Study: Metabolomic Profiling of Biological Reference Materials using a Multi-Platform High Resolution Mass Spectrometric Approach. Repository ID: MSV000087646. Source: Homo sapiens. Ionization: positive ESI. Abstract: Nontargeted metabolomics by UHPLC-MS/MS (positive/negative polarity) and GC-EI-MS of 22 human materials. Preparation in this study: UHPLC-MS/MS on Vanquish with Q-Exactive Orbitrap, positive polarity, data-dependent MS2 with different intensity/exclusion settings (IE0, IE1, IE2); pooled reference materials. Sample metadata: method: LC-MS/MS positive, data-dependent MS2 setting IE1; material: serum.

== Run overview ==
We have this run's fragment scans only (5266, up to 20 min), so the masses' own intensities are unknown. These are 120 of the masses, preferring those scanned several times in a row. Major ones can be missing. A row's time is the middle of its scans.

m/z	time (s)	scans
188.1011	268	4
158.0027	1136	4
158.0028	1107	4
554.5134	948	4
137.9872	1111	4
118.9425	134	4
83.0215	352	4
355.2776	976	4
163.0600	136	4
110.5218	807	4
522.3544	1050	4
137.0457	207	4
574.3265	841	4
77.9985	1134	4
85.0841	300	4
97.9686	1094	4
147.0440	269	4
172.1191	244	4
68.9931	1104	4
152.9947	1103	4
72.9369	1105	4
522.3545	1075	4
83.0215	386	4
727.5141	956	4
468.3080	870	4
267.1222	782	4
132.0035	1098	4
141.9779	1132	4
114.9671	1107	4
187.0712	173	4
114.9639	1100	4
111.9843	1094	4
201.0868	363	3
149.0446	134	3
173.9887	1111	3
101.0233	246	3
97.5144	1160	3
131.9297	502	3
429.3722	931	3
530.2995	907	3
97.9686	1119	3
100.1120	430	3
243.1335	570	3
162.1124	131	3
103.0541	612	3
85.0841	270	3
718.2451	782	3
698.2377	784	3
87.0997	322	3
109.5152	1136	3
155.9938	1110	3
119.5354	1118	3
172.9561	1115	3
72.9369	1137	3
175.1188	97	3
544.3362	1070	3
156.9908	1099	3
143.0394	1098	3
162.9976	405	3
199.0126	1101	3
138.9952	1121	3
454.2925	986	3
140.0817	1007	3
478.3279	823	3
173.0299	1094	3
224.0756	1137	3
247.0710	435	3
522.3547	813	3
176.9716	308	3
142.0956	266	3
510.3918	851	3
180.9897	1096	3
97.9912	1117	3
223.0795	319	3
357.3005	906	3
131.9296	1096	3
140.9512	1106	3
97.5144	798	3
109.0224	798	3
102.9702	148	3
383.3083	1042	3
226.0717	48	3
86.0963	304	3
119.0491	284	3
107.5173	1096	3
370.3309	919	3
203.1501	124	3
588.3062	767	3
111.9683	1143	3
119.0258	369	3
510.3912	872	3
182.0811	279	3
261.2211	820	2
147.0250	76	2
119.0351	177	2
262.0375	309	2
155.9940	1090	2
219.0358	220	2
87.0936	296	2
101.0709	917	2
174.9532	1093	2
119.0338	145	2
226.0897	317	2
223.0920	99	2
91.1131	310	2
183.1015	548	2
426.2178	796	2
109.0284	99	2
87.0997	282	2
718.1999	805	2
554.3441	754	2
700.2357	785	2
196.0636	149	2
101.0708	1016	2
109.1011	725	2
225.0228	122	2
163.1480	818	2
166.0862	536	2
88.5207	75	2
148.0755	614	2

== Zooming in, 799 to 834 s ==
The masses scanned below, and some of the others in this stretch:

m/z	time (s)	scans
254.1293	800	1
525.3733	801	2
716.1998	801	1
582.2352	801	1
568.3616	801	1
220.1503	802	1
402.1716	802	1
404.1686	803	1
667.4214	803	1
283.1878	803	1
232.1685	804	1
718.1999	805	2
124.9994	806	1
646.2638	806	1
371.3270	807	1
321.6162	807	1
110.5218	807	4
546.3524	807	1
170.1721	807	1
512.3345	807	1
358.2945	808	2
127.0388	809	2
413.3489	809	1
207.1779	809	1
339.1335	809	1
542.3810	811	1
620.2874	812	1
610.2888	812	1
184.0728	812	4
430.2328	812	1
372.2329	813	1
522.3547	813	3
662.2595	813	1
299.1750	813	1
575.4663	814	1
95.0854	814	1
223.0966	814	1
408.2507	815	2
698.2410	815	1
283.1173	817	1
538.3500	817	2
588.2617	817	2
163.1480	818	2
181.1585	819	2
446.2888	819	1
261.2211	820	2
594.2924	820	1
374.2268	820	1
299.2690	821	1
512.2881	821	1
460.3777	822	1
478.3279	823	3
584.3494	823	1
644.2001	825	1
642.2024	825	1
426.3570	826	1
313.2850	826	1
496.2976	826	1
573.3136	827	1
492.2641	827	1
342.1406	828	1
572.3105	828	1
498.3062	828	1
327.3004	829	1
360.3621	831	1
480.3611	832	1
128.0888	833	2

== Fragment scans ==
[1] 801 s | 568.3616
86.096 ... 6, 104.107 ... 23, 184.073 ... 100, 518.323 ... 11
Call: C27H55NO9P+; most likely C27H54NO9P as [M+H]+. No structure assigned. Class: Glycerophospholipids.
Chance of each structure for C27H54NO9P [M+H]+:
  COC(=O)CCCCCCCCCCCCCCCCC(=O)OCC(O)COP(=O)([O-])OCC[N+](C)(C)C (in silico) 14%
  other 86%
Peak assignments:
  86.096 C5H12N+
  104.107 C5H14NO+
  184.073 C5H15NO4P+
  518.323 C26H49NO7P+

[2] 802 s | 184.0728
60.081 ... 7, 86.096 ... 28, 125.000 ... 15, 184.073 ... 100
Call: Ion formula C5H15NO4P+; adduct and structure open. Possibly formed in the source.
Peak assignments:
  60.081 C3H10N+
  86.096 C5H12N+ loss of H3PO4
  125.000 C2H6O4P+ loss of C3H9N
  184.073 precursor

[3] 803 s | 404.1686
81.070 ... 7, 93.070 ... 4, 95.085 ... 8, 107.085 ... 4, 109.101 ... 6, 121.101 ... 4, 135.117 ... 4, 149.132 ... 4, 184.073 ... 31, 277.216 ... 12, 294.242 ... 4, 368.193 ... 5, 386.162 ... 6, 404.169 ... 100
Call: Losses from the precursor: HCl to 368.193. Fragments with one fitting formula: 149.132 C11H17+, 135.117 C10H15+, 121.101 C9H13+, 109.101 C8H13+, 107.085 C8H11+, 95.085 C7H11+, 93.070 C7H9+, 81.070 C6H9+. No formula scored well. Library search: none.

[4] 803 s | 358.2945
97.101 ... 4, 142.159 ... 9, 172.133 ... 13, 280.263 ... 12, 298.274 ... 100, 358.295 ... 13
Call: Ion formula C20H40NO4+; adduct and structure open.
Peak assignments:
  97.101 C7H13+
  142.159 C9H20N+
  172.133 C9H18NO2+
  280.263 C18H34NO+ loss of C2H6O3
  298.274 C18H36NO2+ loss of C2H4O2
  358.295 precursor

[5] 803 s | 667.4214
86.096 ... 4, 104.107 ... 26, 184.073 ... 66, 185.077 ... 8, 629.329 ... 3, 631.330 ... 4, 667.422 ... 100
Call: Fragments with one fitting formula: 104.107 C5H14NO+, 86.096 C5H12N+. No formula scored well. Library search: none.

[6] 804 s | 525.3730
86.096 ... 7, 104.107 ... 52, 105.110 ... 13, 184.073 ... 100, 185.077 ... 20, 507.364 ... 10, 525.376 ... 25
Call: Ion formula C26H55NO7P+; adduct and structure open. Class: Glycerophospholipids. The selected precursor is its M+1 isotope peak.

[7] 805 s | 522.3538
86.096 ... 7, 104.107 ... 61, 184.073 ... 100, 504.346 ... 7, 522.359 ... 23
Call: lysophosphatidylcholine; LPC 18:1; C26H52NO7P; [M+H]+.
Peak assignments:
  86.096 C5H12N+
  104.107 C5H14NO+
  184.073 C5H15NO4P+
  504.346 C26H51NO6P+ loss of H2O
  522.359 precursor

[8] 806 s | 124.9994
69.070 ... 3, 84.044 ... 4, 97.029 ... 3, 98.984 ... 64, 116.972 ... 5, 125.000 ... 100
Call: Ion formula C2H6O4P+; adduct and structure open. Possibly formed in the source.
Peak assignments:
  98.984 H4O4P+ loss of C2H2
  125.000 precursor

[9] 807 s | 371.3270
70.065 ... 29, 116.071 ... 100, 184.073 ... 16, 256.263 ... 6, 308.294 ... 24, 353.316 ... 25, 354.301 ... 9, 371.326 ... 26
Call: Ion formula C21H43N2O3+; adduct and structure open.
Peak assignments:
  70.065 C4H8N+
  116.071 C5H10NO2+
  256.263 C16H34NO+
  308.294 C20H38NO+ loss of CH5NO2
  353.316 C21H41N2O2+ loss of H2O
  354.301 C21H40NO3+ loss of NH3
  371.326 precursor

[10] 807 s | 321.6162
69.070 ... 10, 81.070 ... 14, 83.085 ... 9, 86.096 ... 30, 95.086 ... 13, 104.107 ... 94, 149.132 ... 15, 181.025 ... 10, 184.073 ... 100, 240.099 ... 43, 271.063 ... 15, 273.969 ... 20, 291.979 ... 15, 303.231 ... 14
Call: Fragments with one fitting formula: 104.107 C5H14NO+, 95.086 C7H11+, 86.096 C5H12N+, 83.085 C6H11+, 81.070 C6H9+, 69.070 C5H9+. No formula scored well. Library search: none.

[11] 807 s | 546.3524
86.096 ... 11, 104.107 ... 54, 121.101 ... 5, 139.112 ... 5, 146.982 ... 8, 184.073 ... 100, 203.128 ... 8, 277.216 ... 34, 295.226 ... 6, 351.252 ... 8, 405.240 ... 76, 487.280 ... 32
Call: Ion formula C26H54NNaO7P+; adduct and structure open. Class: Glycerophospholipids.
Peak assignments:
  86.096 C5H12N+
  104.107 C5H14NO+
  121.101 C9H13+
  139.112 C9H15O+
  146.982 C2H5NaO4P+
  203.128 C10H19O4+
  277.216 C18H29O2+
  295.226 C18H31O3+
  405.240 C20H38O6P+
  487.280 C23H45NaO7P+ loss of C3H9N

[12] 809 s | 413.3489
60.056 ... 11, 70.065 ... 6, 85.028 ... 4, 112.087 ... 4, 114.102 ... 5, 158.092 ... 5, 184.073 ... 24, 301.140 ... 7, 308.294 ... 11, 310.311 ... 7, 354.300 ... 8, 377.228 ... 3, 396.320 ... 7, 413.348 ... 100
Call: Fragments with one fitting formula: 158.092 C6H12N3O2+, 114.102 C5H12N3+, 112.087 C5H10N3+, 85.028 C4H5O2+, 70.065 C4H8N+. No formula scored well. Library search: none.

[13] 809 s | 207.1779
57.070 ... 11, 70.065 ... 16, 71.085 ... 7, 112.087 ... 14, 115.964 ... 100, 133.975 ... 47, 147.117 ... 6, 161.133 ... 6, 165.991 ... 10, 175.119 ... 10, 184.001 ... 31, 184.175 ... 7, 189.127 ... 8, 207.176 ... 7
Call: No formula scored well. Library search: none.

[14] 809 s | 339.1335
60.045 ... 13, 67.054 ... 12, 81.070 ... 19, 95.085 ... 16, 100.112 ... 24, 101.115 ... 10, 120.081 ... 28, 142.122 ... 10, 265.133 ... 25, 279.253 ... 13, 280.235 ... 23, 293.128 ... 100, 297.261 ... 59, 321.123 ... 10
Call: C19H19N2O4+; most likely C19H18N2O4 as [M+H]+. No structure assigned.
Chance of each structure for C19H18N2O4 [M+H]+:
  O=C(O)C(Cc1ccccc1)N1C(=O)NC(Cc2ccccc2)C1=O 22%
  other 78%
Peak assignments:
  60.045 C2H6NO+
  67.054 C5H7+
  81.070 C6H9+
  95.085 C7H11+
  120.081 C8H10N+
  265.133 C17H17N2O+ loss of C2H2O3
  293.128 C18H17N2O2+ loss of CH2O2
  321.123 C19H17N2O3+ loss of H2O

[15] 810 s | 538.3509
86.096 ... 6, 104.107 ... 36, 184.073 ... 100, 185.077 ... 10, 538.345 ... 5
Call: [M+H]+ of LPC 18:1;O, C26H52NO8P.
Peak assignments:
  86.096 C5H12N+
  104.107 C5H14NO+
  184.073 C5H15NO4P+
  538.345 precursor

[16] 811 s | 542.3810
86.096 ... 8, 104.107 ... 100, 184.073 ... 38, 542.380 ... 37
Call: Ion formula C26H57NO8P+; adduct and structure open. Class: Glycerophospholipids.
Peak assignments:
  86.096 C5H12N+
  104.107 C5H14NO+
  184.073 C5H15NO4P+
  542.380 precursor

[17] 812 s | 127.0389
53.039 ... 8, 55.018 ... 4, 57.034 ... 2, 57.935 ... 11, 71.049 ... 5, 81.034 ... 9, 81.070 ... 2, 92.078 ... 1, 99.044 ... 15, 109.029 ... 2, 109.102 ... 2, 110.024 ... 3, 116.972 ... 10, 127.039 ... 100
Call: Ion formula C6H7O3+; adduct and structure open.
Peak assignments:
  53.039 C4H5+ loss of C2H2O3
  55.018 C3H3O+ loss of C3H4O2
  57.034 C3H5O+ loss of C3H2O2
  71.049 C4H7O+ loss of C2O2
  81.034 C5H5O+ loss of CH2O2
  99.044 C5H7O2+ loss of CO
  109.029 C6H5O2+ loss of H2O
  127.039 precursor

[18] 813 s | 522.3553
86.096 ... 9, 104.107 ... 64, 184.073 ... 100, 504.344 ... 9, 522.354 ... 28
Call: Fragments are those of a lysophosphatidylcholine. Mass fits LPC 18:1, C26H52NO7P, as [M+H]+.
Peak assignments:
  86.096 C5H12N+
  104.107 C5H14NO+
  184.073 C5H15NO4P+
  504.344 C26H51NO6P+ loss of H2O
  522.354 precursor

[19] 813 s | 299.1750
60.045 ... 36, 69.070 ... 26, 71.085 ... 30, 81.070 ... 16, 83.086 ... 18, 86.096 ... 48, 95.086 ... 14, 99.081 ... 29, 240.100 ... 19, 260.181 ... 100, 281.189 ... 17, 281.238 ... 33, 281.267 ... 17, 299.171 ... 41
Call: Fragments with one fitting formula: 99.081 C6H11O+, 95.086 C7H11+, 86.096 C5H12N+, 83.086 C6H11+, 81.070 C6H9+, 71.085 C5H11+, 69.070 C5H9+, 60.045 C2H6NO+. No formula scored well. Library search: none.

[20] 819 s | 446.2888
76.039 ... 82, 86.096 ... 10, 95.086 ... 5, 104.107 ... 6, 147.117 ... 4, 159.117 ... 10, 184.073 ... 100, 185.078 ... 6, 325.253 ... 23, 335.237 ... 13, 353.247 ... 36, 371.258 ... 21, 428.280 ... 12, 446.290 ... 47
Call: Precursor ion composition C26H40NO5+; no structure assigned.
Peak assignments:
  76.039 C2H6NO2+
  86.096 C5H12N+
  95.086 C7H11+
  104.107 C5H14NO+
  147.117 C11H15+
  159.117 C12H15+
  325.253 C23H33O+
  335.237 C24H31O+
  353.247 C24H33O2+ loss of C2H7NO3
  371.258 C24H35O3+ loss of C2H5NO2
  428.280 C26H38NO4+ loss of H2O
  446.290 precursor

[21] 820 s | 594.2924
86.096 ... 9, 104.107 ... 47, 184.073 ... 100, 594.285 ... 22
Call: Fragments with one fitting formula: 104.107 C5H14NO+, 86.096 C5H12N+. No formula scored well. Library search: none.

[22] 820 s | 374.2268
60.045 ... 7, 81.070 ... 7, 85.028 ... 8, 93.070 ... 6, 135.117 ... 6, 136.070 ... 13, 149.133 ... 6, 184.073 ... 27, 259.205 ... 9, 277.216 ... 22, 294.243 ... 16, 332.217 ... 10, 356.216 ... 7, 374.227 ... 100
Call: Losses from the precursor: H2O to 356.216, C2H2O to 332.217. Fragments with one fitting formula: 149.133 C11H17+, 135.117 C10H15+, 93.070 C7H9+, 85.028 C4H5O2+, 81.070 C6H9+, 60.045 C2H6NO+. No formula scored well. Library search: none.

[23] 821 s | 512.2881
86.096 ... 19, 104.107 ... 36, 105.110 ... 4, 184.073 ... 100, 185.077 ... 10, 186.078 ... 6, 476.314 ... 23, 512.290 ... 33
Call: Fragments with one fitting formula: 104.107 C5H14NO+, 86.096 C5H12N+. No formula scored well. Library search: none.

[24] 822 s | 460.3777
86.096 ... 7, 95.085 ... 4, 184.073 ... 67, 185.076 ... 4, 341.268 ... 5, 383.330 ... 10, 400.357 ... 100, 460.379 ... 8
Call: Losses from the precursor: C2H4O2 to 400.357. Fragments with one fitting formula: 86.096 C5H12N+. No formula scored well. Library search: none.

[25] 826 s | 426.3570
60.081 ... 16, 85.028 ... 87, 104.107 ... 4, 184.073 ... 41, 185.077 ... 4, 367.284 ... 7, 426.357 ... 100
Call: acylcarnitine; CAR 18:1; C25H47NO4; [M+H]+.
Peak assignments:
  60.081 C3H10N+
  85.028 C4H5O2+
  104.107 C5H14NO+
  367.284 C22H39O4+ loss of C3H9N
  426.357 precursor

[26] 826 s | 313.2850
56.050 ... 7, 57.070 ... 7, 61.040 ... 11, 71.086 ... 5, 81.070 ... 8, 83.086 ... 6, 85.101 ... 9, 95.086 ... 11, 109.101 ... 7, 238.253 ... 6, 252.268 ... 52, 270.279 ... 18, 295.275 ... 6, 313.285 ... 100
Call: Formula C18H36N2O2 ([M+H]+), rings plus double bonds: 2. No structure assigned.
Peak assignments:
  56.050 C3H6N+
  57.070 C4H9+
  71.086 C5H11+
  81.070 C6H9+
  83.086 C6H11+
  85.101 C6H13+
  95.086 C7H11+
  109.101 C8H13+
  238.253 C16H32N+ loss of C2H5NO2
  252.268 C17H34N+ loss of CH3NO2
  270.279 C17H36NO+ loss of HNCO
  295.275 C18H35N2O+ loss of H2O
  313.285 precursor

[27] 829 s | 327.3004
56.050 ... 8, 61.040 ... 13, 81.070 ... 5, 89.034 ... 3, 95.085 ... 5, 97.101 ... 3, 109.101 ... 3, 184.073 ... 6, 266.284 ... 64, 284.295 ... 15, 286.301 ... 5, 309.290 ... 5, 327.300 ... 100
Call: Ion formula C19H39N2O2+; adduct and structure open.
Peak assignments:
  56.050 C3H6N+
  81.070 C6H9+
  89.034 C2H5N2O2+
  95.085 C7H11+
  97.101 C7H13+
  109.101 C8H13+
  266.284 C18H36N+ loss of CH3NO2
  284.295 C18H38NO+ loss of HNCO
  309.290 C19H37N2O+ loss of H2O
  327.300 precursor

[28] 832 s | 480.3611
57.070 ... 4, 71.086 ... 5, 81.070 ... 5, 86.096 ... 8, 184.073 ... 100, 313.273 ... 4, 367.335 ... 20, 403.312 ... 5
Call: Fragments with one fitting formula: 86.096 C5H12N+, 81.070 C6H9+, 71.086 C5H11+. No formula scored well. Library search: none.

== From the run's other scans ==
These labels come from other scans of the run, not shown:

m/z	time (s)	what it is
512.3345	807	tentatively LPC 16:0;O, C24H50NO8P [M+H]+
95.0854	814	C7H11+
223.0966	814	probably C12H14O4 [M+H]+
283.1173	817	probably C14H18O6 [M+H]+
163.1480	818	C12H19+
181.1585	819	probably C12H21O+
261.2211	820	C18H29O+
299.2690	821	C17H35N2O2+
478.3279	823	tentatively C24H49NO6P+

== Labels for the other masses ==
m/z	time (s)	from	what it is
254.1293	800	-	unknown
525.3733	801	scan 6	perhaps an isotope peak of C26H55NO7P+
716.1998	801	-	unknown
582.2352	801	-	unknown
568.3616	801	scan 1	probably C27H54NO9P [M+H]+
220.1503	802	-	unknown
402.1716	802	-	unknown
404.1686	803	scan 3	unknown
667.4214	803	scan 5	unknown
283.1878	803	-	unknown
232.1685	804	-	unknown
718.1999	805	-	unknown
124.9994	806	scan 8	probably C2H6O4P+
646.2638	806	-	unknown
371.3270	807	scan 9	C21H43N2O3+
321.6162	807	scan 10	unknown
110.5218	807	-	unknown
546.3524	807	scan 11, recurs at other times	C26H54NNaO7P+ (perhaps background, or a peak's tail)
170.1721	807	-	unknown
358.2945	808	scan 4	C20H40NO4+
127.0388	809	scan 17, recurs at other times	C6H7O3+ (perhaps background, or a peak's tail)
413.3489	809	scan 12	unknown
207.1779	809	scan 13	unknown
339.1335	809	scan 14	probably C19H18N2O4 [M+H]+
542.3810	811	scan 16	C26H57NO8P+
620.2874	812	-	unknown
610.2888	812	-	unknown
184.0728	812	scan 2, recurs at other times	C5H15NO4P+ (perhaps background, or a peak's tail)
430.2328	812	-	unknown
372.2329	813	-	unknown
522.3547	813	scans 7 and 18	LPC 18:1, C26H52NO7P [M+H]+
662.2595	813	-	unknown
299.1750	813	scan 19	unknown
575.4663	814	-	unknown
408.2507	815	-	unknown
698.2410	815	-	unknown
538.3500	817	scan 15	LPC 18:1;O, C26H52NO8P [M+H]+
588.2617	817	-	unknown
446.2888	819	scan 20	C26H40NO5+
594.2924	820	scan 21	unknown
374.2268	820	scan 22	unknown
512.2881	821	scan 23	unknown
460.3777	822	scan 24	unknown
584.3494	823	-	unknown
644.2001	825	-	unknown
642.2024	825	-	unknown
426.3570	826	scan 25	CAR 18:1, C25H47NO4 [M+H]+
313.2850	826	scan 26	probably C18H36N2O2 [M+H]+
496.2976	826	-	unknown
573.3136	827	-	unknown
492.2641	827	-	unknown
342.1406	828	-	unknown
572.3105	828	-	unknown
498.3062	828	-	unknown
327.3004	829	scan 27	C19H39N2O2+
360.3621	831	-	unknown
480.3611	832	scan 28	unknown
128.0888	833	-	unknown